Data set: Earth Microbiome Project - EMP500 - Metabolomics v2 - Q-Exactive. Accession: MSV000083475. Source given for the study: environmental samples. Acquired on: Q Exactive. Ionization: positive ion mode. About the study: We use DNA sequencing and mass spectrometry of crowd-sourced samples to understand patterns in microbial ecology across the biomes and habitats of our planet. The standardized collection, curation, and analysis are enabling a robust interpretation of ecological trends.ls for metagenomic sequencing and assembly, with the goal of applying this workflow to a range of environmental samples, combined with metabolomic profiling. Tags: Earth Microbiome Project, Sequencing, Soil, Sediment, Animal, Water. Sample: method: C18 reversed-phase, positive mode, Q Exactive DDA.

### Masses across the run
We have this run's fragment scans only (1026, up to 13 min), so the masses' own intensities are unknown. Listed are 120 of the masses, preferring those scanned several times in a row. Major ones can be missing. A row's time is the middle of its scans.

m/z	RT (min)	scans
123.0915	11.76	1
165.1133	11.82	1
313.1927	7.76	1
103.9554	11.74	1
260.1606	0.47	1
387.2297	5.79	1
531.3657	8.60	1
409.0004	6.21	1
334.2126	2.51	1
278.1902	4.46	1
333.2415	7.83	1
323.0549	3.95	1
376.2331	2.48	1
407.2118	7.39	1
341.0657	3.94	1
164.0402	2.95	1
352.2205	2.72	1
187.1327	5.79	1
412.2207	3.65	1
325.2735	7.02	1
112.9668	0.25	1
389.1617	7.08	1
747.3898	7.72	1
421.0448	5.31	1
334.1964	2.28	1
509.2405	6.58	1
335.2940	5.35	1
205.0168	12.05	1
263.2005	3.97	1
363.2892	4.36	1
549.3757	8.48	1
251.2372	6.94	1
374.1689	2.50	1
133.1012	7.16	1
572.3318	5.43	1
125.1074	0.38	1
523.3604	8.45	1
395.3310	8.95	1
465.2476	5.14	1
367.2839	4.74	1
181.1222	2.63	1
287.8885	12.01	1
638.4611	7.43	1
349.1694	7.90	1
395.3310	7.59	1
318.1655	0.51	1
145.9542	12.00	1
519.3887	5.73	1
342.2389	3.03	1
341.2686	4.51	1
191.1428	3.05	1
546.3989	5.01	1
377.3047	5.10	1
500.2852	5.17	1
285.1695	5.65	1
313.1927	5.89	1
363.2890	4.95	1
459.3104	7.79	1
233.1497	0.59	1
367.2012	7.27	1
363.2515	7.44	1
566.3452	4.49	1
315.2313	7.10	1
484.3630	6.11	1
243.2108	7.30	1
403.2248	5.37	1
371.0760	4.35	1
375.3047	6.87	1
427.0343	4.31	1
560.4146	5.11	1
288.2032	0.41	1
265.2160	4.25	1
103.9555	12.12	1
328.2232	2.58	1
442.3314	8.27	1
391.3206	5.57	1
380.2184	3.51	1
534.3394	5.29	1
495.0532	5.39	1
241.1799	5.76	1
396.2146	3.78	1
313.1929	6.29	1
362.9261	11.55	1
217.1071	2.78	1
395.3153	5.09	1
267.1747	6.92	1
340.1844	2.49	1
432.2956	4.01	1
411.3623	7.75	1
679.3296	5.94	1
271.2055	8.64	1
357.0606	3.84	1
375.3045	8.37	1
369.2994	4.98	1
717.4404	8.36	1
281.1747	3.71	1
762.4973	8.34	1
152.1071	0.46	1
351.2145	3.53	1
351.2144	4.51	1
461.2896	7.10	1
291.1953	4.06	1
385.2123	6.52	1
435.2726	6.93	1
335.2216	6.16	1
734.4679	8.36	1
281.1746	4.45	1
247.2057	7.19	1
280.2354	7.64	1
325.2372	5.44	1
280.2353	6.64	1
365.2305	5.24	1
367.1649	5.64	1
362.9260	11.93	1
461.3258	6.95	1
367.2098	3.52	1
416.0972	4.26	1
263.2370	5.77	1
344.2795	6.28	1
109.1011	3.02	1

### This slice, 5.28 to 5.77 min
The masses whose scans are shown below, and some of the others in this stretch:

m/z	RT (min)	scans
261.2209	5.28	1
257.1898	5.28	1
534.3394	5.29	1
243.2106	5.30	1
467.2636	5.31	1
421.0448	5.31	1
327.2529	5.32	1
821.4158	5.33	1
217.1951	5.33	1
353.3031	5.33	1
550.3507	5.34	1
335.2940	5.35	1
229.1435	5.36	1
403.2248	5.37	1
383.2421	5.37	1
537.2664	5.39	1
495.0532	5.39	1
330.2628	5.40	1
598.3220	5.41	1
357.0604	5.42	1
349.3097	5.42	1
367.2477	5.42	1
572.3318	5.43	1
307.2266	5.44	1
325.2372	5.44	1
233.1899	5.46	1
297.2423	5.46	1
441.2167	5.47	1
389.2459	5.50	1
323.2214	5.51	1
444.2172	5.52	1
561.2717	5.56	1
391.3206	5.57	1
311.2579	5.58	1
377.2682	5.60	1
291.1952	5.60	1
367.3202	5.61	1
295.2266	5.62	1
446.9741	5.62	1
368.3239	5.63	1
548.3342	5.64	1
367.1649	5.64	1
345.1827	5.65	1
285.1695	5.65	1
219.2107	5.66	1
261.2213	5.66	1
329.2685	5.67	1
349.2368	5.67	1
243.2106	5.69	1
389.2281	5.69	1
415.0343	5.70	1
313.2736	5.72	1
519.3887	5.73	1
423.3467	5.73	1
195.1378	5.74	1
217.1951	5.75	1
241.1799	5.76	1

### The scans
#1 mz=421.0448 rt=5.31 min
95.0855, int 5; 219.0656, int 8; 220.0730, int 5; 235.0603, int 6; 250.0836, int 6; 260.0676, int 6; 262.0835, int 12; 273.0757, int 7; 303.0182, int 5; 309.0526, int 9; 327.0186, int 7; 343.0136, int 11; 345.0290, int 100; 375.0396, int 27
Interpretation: Mass differences fit CH2O2 to 375.0396. Candidate ion formulas, none certain: C17H19Cl2O8+, score 0.75; C16H19ClO9P+, score 0.08. The first would be C17H18Cl2O8 as [M+H]+. Assuming C17H19Cl2O8+: assigned ions: 375.0396 C16H17Cl2O6+, 345.0290 C15H15Cl2O5+, 343.0136 C15H13Cl2O5+, 327.0186 C15H13Cl2O4+, 309.0526 C15H14ClO5+, 303.0182 C13H13Cl2O4+, 273.0757 C15H13O5+, 235.0603 C12H11O5+, 219.0656 C12H11O4+, 95.0855 C7H11+. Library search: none.

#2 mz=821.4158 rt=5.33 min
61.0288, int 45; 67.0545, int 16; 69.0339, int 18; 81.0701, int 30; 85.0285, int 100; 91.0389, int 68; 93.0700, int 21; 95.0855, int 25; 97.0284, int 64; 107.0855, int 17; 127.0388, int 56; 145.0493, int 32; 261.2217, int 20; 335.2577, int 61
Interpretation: Best ion formula, uncertain: C39H65O18+. Confidence 0.56.
Peak assignments: m/z 61.0288 C2H5O2+; m/z 67.0545 C5H7+; m/z 69.0339 C4H5O+; m/z 81.0701 C6H9+; m/z 85.0285 C4H5O2+; m/z 91.0389 C3H7O3+; m/z 93.0700 C7H9+; m/z 95.0855 C7H11+; m/z 97.0284 C5H5O2+; m/z 107.0855 C8H11+; m/z 127.0388 C6H7O3+; m/z 145.0493 C6H9O4+; m/z 261.2217 C18H29O+; m/z 335.2577 C21H35O3+

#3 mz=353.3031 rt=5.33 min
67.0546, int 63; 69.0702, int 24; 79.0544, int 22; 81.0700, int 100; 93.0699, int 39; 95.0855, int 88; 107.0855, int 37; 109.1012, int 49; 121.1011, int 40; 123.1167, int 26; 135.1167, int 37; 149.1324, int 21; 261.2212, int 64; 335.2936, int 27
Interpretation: Mass differences fit H2O to 335.2936. Fragments with one fitting formula: 149.1324 C11H17+, 123.1167 C9H15+, 109.1012 C8H13+, 107.0855 C8H11+, 95.0855 C7H11+, 93.0699 C7H9+, 81.0700 C6H9+, 79.0544 C6H7+, 69.0702 C5H9+, 67.0546 C5H7+. Formula: undetermined. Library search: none.

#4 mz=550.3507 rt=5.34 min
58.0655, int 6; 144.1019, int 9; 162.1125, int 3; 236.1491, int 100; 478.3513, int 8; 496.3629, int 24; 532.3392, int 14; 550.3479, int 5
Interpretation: Mass differences fit H2O to 532.3392. Fragments with one fitting formula: 144.1019 C7H14NO2+, 58.0655 C3H8N+. Formula: undetermined. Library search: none.

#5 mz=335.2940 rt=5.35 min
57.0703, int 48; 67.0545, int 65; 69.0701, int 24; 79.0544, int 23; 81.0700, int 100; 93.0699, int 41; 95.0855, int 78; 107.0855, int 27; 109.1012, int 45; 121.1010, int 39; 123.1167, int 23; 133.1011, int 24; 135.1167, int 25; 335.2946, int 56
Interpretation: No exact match. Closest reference: FA 20:2;O ([M+H-H2O]+ 307.2632), shifted by +28.0313 (+C2H4). (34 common, 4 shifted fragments) That gives C22H39O2+. Likely change: C2H4 more (chain two carbons longer, or two methyls). Treat the relationship as a lead only.
Peak assignments: m/z 57.0703 C4H9+; m/z 67.0545 C5H7+; m/z 69.0701 C5H9+; m/z 79.0544 C6H7+; m/z 81.0700 C6H9+; m/z 93.0699 C7H9+; m/z 95.0855 C7H11+; m/z 107.0855 C8H11+; m/z 109.1012 C8H13+; m/z 123.1167 C9H15+; m/z 335.2946 C22H39O2+ precursor

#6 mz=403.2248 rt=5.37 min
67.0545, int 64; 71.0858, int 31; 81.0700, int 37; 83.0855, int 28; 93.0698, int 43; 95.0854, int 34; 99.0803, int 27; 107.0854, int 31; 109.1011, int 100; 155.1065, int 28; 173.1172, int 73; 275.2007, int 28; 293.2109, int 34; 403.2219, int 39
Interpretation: Best ion formula, uncertain: C25H32NaO3+. This ion alone may not settle the call. Confidence 0.63.
Peak assignments: m/z 67.0545 C5H7+; m/z 71.0858 C5H11+; m/z 81.0700 C6H9+; m/z 83.0855 C6H11+; m/z 93.0698 C7H9+; m/z 95.0854 C7H11+; m/z 99.0803 C6H11O+; m/z 107.0854 C8H11+; m/z 109.1011 C8H13+; m/z 155.1065 C9H15O2+; m/z 173.1172 C9H17O3+; m/z 275.2007 C18H27O2+; m/z 293.2109 C18H29O3+; m/z 403.2219 C25H32NaO3+ precursor

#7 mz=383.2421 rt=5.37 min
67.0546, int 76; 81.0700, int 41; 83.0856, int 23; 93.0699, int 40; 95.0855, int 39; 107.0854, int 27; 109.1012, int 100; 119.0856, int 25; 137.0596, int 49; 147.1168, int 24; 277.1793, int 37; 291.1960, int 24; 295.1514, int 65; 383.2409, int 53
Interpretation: Best ion formula, uncertain: C21H35O6+. Confidence 0.57.
Peak assignments: m/z 67.0546 C5H7+; m/z 81.0700 C6H9+; m/z 83.0856 C6H11+; m/z 93.0699 C7H9+; m/z 95.0855 C7H11+; m/z 107.0854 C8H11+; m/z 109.1012 C8H13+; m/z 119.0856 C9H11+; m/z 137.0596 C8H9O2+; m/z 277.1793 C17H25O3+; m/z 291.1960 C18H27O3+; m/z 383.2409 C21H35O6+ precursor

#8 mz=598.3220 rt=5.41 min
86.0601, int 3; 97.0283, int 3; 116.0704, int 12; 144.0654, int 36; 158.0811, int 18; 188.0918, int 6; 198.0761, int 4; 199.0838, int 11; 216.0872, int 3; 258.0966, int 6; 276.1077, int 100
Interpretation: Best ion formula, uncertain: C30H48NO11+. This ion alone may not settle the call. Confidence 0.71.
Peak assignments: m/z 116.0704 C5H10NO2+; m/z 144.0654 C6H10NO3+; m/z 158.0811 C7H12NO3+; m/z 188.0918 C8H14NO4+; m/z 198.0761 C9H12NO4+; m/z 199.0838 C9H13NO4+•; m/z 258.0966 C11H16NO6+; m/z 276.1077 C11H18NO7+

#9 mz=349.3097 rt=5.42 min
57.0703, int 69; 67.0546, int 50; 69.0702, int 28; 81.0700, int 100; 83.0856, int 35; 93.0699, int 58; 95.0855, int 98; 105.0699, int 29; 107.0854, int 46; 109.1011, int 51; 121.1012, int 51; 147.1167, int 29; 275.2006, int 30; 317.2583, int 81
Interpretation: The ion is C23H41O2+. Confidence 1.00.
Peak assignments: m/z 57.0703 C4H9+; m/z 67.0546 C5H7+; m/z 69.0702 C5H9+; m/z 81.0700 C6H9+; m/z 83.0856 C6H11+; m/z 93.0699 C7H9+; m/z 95.0855 C7H11+; m/z 105.0699 C8H9+; m/z 107.0854 C8H11+; m/z 109.1011 C8H13+

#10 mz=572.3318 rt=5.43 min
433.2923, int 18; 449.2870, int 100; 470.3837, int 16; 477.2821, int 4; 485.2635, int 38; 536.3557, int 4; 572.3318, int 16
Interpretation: Candidate ion formulas, none certain: C27H52NNaO8P+, score 0.55. The first would be C27H52NO8P as [M+Na]+. Assuming C27H52NNaO8P+: fragment formulas: 485.2635 C23H43NaO7P+, 470.3837 C27H52NO5+, 433.2923 C24H42NaO5+. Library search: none.

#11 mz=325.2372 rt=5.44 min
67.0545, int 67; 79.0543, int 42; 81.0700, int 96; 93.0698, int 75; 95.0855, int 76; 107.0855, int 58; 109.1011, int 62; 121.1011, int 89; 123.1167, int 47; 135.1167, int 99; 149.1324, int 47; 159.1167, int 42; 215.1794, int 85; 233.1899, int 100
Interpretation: Likely the lipid MG 16:3 (C19H32O4, [M+H]+). Confidence 0.87.
Peak assignments: m/z 67.0545 C5H7+; m/z 79.0543 C6H7+; m/z 81.0700 C6H9+; m/z 93.0698 C7H9+; m/z 95.0855 C7H11+; m/z 107.0855 C8H11+; m/z 109.1011 C8H13+; m/z 123.1167 C9H15+; m/z 149.1324 C11H17+; m/z 159.1167 C12H15+; m/z 215.1794 C16H23+; m/z 233.1899 C16H25O+

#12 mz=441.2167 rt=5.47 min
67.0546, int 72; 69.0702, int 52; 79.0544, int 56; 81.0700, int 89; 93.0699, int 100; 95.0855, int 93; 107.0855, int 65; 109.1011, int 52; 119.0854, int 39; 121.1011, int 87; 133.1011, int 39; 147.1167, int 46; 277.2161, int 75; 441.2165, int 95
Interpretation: Fragments with one fitting formula: 119.0854 C9H11+, 109.1011 C8H13+, 107.0855 C8H11+, 95.0855 C7H11+, 93.0699 C7H9+, 81.0700 C6H9+, 79.0544 C6H7+, 69.0702 C5H9+, 67.0546 C5H7+. Candidate ion formulas, none certain: C28H29N2O3+, score 0.41; C20H33N4O5S+, score 0.35. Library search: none.

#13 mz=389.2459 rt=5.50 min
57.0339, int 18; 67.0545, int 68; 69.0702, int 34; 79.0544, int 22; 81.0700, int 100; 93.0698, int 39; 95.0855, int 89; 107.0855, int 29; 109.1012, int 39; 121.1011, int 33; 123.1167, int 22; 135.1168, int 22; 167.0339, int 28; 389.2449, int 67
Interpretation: Ion C22H38KO3+; neutral C22H38O3, RDBE 4; structure open.
Peak assignments: m/z 57.0339 C3H5O+; m/z 67.0545 C5H7+; m/z 69.0702 C5H9+; m/z 79.0544 C6H7+; m/z 81.0700 C6H9+; m/z 93.0698 C7H9+; m/z 95.0855 C7H11+; m/z 107.0855 C8H11+; m/z 109.1012 C8H13+; m/z 123.1167 C9H15+; m/z 389.2449 C22H38KO3+ precursor

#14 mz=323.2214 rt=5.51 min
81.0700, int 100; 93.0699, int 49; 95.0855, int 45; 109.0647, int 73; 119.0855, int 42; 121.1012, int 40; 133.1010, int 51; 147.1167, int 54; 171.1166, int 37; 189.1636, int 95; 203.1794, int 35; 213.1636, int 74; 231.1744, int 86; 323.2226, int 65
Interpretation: Best ion formula, uncertain: C19H31O4+. Confidence 0.78.
Peak assignments: m/z 81.0700 C6H9+; m/z 93.0699 C7H9+; m/z 95.0855 C7H11+; m/z 109.0647 C7H9O+; m/z 119.0855 C9H11+; m/z 171.1166 C13H15+; m/z 189.1636 C14H21+; m/z 203.1794 C15H23+; m/z 213.1636 C16H21+; m/z 231.1744 C16H23O+; m/z 323.2226 C19H31O4+ precursor

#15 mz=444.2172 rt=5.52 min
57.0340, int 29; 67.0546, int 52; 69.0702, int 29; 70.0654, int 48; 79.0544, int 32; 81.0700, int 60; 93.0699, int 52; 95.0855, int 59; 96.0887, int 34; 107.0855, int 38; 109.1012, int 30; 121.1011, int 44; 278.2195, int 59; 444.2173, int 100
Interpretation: Fragments with one fitting formula: 109.1012 C8H13+, 107.0855 C8H11+, 95.0855 C7H11+, 93.0699 C7H9+, 81.0700 C6H9+, 79.0544 C6H7+, 70.0654 C4H8N+, 69.0702 C5H9+, 67.0546 C5H7+, 57.0340 C3H5O+. Commonly read as 70.0654 (proline immonium), though other structures fit. Formula: undetermined. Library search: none.

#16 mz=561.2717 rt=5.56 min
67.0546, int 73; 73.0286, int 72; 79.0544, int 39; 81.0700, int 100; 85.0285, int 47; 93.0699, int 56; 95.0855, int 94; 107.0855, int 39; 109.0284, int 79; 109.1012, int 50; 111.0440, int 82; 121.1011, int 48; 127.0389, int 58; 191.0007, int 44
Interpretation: Best ion formula, uncertain: C27H45O10S+. Confidence 0.76.
Peak assignments: m/z 67.0546 C5H7+; m/z 73.0286 C3H5O2+; m/z 79.0544 C6H7+; m/z 81.0700 C6H9+; m/z 85.0285 C4H5O2+; m/z 93.0699 C7H9+; m/z 95.0855 C7H11+; m/z 107.0855 C8H11+; m/z 109.0284 C6H5O2+; m/z 109.1012 C8H13+; m/z 111.0440 C6H7O2+; m/z 127.0389 C6H7O3+; m/z 191.0007 C6H7O5S+

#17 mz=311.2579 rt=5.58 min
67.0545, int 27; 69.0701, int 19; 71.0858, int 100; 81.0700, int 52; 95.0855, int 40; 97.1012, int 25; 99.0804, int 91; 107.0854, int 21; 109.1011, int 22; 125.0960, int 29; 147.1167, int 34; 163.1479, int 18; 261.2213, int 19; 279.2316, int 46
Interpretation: A weak lead: FA 18:2;O methyl ester, C19H34O3, [M+H]+. Confidence 0.65.
Peak assignments: m/z 67.0545 C5H7+; m/z 69.0701 C5H9+; m/z 71.0858 C5H11+; m/z 81.0700 C6H9+; m/z 95.0855 C7H11+; m/z 97.1012 C7H13+; m/z 99.0804 C6H11O+; m/z 107.0854 C8H11+; m/z 109.1011 C8H13+; m/z 125.0960 C8H13O+; m/z 163.1479 C12H19+; m/z 261.2213 C18H29O+; m/z 279.2316 C18H31O2+

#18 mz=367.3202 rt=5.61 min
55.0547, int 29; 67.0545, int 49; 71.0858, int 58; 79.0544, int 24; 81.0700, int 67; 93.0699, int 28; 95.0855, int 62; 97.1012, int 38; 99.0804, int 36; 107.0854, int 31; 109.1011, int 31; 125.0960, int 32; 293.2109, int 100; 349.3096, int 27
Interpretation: Ion C23H43O3+, likely [M+H]+ of C23H42O3; structure open. Confidence 0.71.
Peak assignments: m/z 55.0547 C4H7+; m/z 67.0545 C5H7+; m/z 71.0858 C5H11+; m/z 79.0544 C6H7+; m/z 81.0700 C6H9+; m/z 93.0699 C7H9+; m/z 95.0855 C7H11+; m/z 97.1012 C7H13+; m/z 99.0804 C6H11O+; m/z 107.0854 C8H11+; m/z 109.1011 C8H13+; m/z 125.0960 C8H13O+; m/z 349.3096 C23H41O2+

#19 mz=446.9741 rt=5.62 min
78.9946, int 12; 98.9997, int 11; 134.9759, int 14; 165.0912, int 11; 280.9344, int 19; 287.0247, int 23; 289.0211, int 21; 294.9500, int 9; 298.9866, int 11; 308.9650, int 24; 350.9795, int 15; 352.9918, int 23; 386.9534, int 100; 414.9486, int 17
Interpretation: Mass differences fit CH4O to 414.9486, C2H4O2 to 386.9534. Fragments with one fitting formula: 165.0912 C10H13O2+. Formula: undetermined. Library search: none.

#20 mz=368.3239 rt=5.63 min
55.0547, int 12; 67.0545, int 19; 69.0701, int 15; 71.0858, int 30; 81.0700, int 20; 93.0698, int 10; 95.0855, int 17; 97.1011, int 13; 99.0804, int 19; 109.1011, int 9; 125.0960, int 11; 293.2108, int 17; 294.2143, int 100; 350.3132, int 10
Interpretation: The ion is C23H43O3+. The selected precursor is its M+1 isotope peak. Confidence 0.92.

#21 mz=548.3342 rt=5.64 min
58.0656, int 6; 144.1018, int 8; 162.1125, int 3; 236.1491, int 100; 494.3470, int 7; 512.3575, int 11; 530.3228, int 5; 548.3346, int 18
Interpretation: Mass differences fit HCl to 512.3575. Fragments with one fitting formula: 144.1018 C7H14NO2+, 58.0656 C3H8N+. Formula: undetermined. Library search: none.

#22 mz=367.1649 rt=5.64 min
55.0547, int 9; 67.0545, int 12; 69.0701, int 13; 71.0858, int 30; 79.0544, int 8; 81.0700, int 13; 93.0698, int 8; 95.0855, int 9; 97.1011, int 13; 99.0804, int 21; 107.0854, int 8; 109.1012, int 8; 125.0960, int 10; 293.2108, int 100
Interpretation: Fragments with one fitting formula: 125.0960 C8H13O+, 109.1012 C8H13+, 107.0854 C8H11+, 99.0804 C6H11O+, 97.1011 C7H13+, 95.0855 C7H11+, 93.0698 C7H9+, 81.0700 C6H9+, 79.0544 C6H7+, 71.0858 C5H11+, 69.0701 C5H9+, 67.0545 C5H7+, 55.0547 C4H7+. Formula: undetermined. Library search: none.

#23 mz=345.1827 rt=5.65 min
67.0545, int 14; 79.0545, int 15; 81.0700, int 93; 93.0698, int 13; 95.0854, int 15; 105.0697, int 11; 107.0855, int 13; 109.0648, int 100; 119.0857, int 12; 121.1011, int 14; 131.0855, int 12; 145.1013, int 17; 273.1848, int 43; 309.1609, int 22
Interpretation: Level 4: C18H30ClO4+.
Peak assignments: m/z 67.0545 C5H7+; m/z 79.0545 C6H7+; m/z 81.0700 C6H9+; m/z 93.0698 C7H9+; m/z 95.0854 C7H11+; m/z 105.0697 C8H9+; m/z 107.0855 C8H11+; m/z 109.0648 C7H9O+; m/z 119.0857 C9H11+; m/z 131.0855 C10H11+; m/z 145.1013 C11H13+; m/z 273.1848 C18H25O2+; m/z 309.1609 C18H26ClO2+

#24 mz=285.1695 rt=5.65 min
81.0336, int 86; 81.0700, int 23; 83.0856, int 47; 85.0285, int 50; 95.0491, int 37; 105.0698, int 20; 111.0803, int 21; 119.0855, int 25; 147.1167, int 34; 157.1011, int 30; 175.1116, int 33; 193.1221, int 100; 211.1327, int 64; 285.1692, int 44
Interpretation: The ion is C15H25O5+. Confidence 1.00. Class: Fatty Acyls.
Peak assignments: m/z 81.0336 C5H5O+; m/z 81.0700 C6H9+; m/z 83.0856 C6H11+; m/z 85.0285 C4H5O2+; m/z 95.0491 C6H7O+; m/z 105.0698 C8H9+; m/z 111.0803 C7H11O+; m/z 119.0855 C9H11+; m/z 157.1011 C12H13+; m/z 175.1116 C12H15O+; m/z 193.1221 C12H17O2+; m/z 211.1327 C12H19O3+; m/z 285.1692 C15H25O5+ precursor

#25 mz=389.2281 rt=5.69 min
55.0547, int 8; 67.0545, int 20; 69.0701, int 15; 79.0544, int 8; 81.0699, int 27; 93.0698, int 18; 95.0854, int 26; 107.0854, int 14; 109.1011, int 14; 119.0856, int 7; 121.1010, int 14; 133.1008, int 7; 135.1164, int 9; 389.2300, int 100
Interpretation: Ion C21H34NaO5+, likely [M+Na]+ of C21H34O5; structure open. Confidence 0.89.
Peak assignments: m/z 55.0547 C4H7+; m/z 67.0545 C5H7+; m/z 69.0701 C5H9+; m/z 79.0544 C6H7+; m/z 81.0699 C6H9+; m/z 93.0698 C7H9+; m/z 95.0854 C7H11+; m/z 107.0854 C8H11+; m/z 109.1011 C8H13+; m/z 119.0856 C9H11+; m/z 389.2300 C21H34NaO5+ precursor

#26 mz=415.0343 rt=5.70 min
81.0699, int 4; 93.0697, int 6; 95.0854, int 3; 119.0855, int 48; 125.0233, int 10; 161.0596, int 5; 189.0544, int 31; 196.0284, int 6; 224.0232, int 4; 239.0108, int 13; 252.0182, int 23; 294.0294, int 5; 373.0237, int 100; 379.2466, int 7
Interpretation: Mass differences fit C2H2O to 373.0237. Fragments with one fitting formula: 125.0233 C6H5O3+, 119.0855 C9H11+, 93.0697 C7H9+. Candidate ion formulas, none certain: C18H17Cl2O7+, score 0.47; C16H17O9P2+, score 0.19; C17H17ClO8P+, score 0.09. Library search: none.

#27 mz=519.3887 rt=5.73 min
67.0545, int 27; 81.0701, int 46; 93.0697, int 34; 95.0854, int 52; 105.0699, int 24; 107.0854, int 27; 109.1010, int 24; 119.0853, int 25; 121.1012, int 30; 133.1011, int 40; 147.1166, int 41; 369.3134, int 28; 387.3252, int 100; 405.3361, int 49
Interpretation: Candidate ion formulas, none certain: C28H55O8+, score 0.84. The first would be C28H54O8 as [M+H]+. Assuming C28H55O8+: fragment formulas: 405.3361 C26H45O3+, 387.3252 C26H43O2+, 119.0853 C9H11+, 109.1010 C8H13+, 107.0854 C8H11+, 105.0699 C8H9+, 95.0854 C7H11+, 93.0697 C7H9+, 81.0701 C6H9+, 67.0545 C5H7+. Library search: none.

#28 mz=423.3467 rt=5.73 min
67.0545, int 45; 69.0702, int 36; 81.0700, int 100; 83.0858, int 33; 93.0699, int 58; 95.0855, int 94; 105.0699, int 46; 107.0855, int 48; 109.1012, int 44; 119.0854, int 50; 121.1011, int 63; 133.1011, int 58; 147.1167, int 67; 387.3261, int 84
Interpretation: The ion is C26H47O4+. Confidence 0.93.
Peak assignments: m/z 67.0545 C5H7+; m/z 69.0702 C5H9+; m/z 81.0700 C6H9+; m/z 83.0858 C6H11+; m/z 93.0699 C7H9+; m/z 95.0855 C7H11+; m/z 105.0699 C8H9+; m/z 107.0855 C8H11+; m/z 109.1012 C8H13+; m/z 119.0854 C9H11+; m/z 387.3261 C26H43O2+

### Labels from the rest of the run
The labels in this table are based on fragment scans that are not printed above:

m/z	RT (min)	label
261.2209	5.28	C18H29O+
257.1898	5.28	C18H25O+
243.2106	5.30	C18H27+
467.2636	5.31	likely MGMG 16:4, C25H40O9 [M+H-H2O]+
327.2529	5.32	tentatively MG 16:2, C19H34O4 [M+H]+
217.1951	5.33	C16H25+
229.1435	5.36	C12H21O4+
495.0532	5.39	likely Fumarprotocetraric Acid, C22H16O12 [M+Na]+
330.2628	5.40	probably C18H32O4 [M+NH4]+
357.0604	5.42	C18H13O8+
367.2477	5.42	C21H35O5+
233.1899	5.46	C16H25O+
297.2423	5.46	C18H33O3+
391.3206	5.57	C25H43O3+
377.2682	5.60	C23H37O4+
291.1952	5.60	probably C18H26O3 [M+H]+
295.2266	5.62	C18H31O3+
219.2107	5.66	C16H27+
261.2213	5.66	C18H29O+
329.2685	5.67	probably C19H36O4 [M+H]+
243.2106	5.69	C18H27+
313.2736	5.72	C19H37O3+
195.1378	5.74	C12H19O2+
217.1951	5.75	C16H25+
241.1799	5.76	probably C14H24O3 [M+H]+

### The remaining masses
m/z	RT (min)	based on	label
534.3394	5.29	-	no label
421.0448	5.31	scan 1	no label
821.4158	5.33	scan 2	tentatively C39H65O18+
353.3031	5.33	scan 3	no label
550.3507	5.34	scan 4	no label
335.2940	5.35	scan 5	C22H39O2+
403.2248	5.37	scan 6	tentatively C25H32NaO3+
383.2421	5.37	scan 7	tentatively C21H35O6+
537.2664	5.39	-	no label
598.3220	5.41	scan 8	tentatively C30H48NO11+
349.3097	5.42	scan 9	C23H41O2+
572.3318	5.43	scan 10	no label
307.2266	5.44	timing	probably [M+H-H2O]+ of the molecule that gives 325.2372 (likely MG 16:3)
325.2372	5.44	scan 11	likely MG 16:3, C19H32O4 [M+H]+
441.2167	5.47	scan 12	no label
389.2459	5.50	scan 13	C22H38KO3+
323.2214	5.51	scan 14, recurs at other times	tentatively C19H31O4+ (perhaps background, or a peak's tail)
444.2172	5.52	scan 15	no label
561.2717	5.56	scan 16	tentatively C27H45O10S+
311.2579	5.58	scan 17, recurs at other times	tentatively FA 18:2;O methyl ester, C19H34O3 [M+H]+ (perhaps background, or a peak's tail)
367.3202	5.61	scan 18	probably C23H42O3 [M+H]+
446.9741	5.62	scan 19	no label
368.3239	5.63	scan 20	perhaps an isotope peak of C23H43O3+
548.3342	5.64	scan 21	no label
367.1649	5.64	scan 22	no label
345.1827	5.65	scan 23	C18H30ClO4+
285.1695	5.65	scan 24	C15H25O5+
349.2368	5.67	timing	probably [M+H-H2O]+ of the molecule that gives 389.2281 (C21H34O5)
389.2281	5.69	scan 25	probably C21H34O5 [M+Na]+
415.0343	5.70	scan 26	no label
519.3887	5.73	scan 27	no label
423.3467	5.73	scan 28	C26H47O4+

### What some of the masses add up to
- At 5.44 min, 2 masses probably come from one molecule, likely MG 16:3 (C19H32O4): 325.2372 [M+H]+ and 307.2266 [M+H-H2O]+.
- At 5.69 min, 2 masses probably come from one molecule, C21H34O5: 389.2281 [M+Na]+ and 349.2368 [M+H-H2O]+.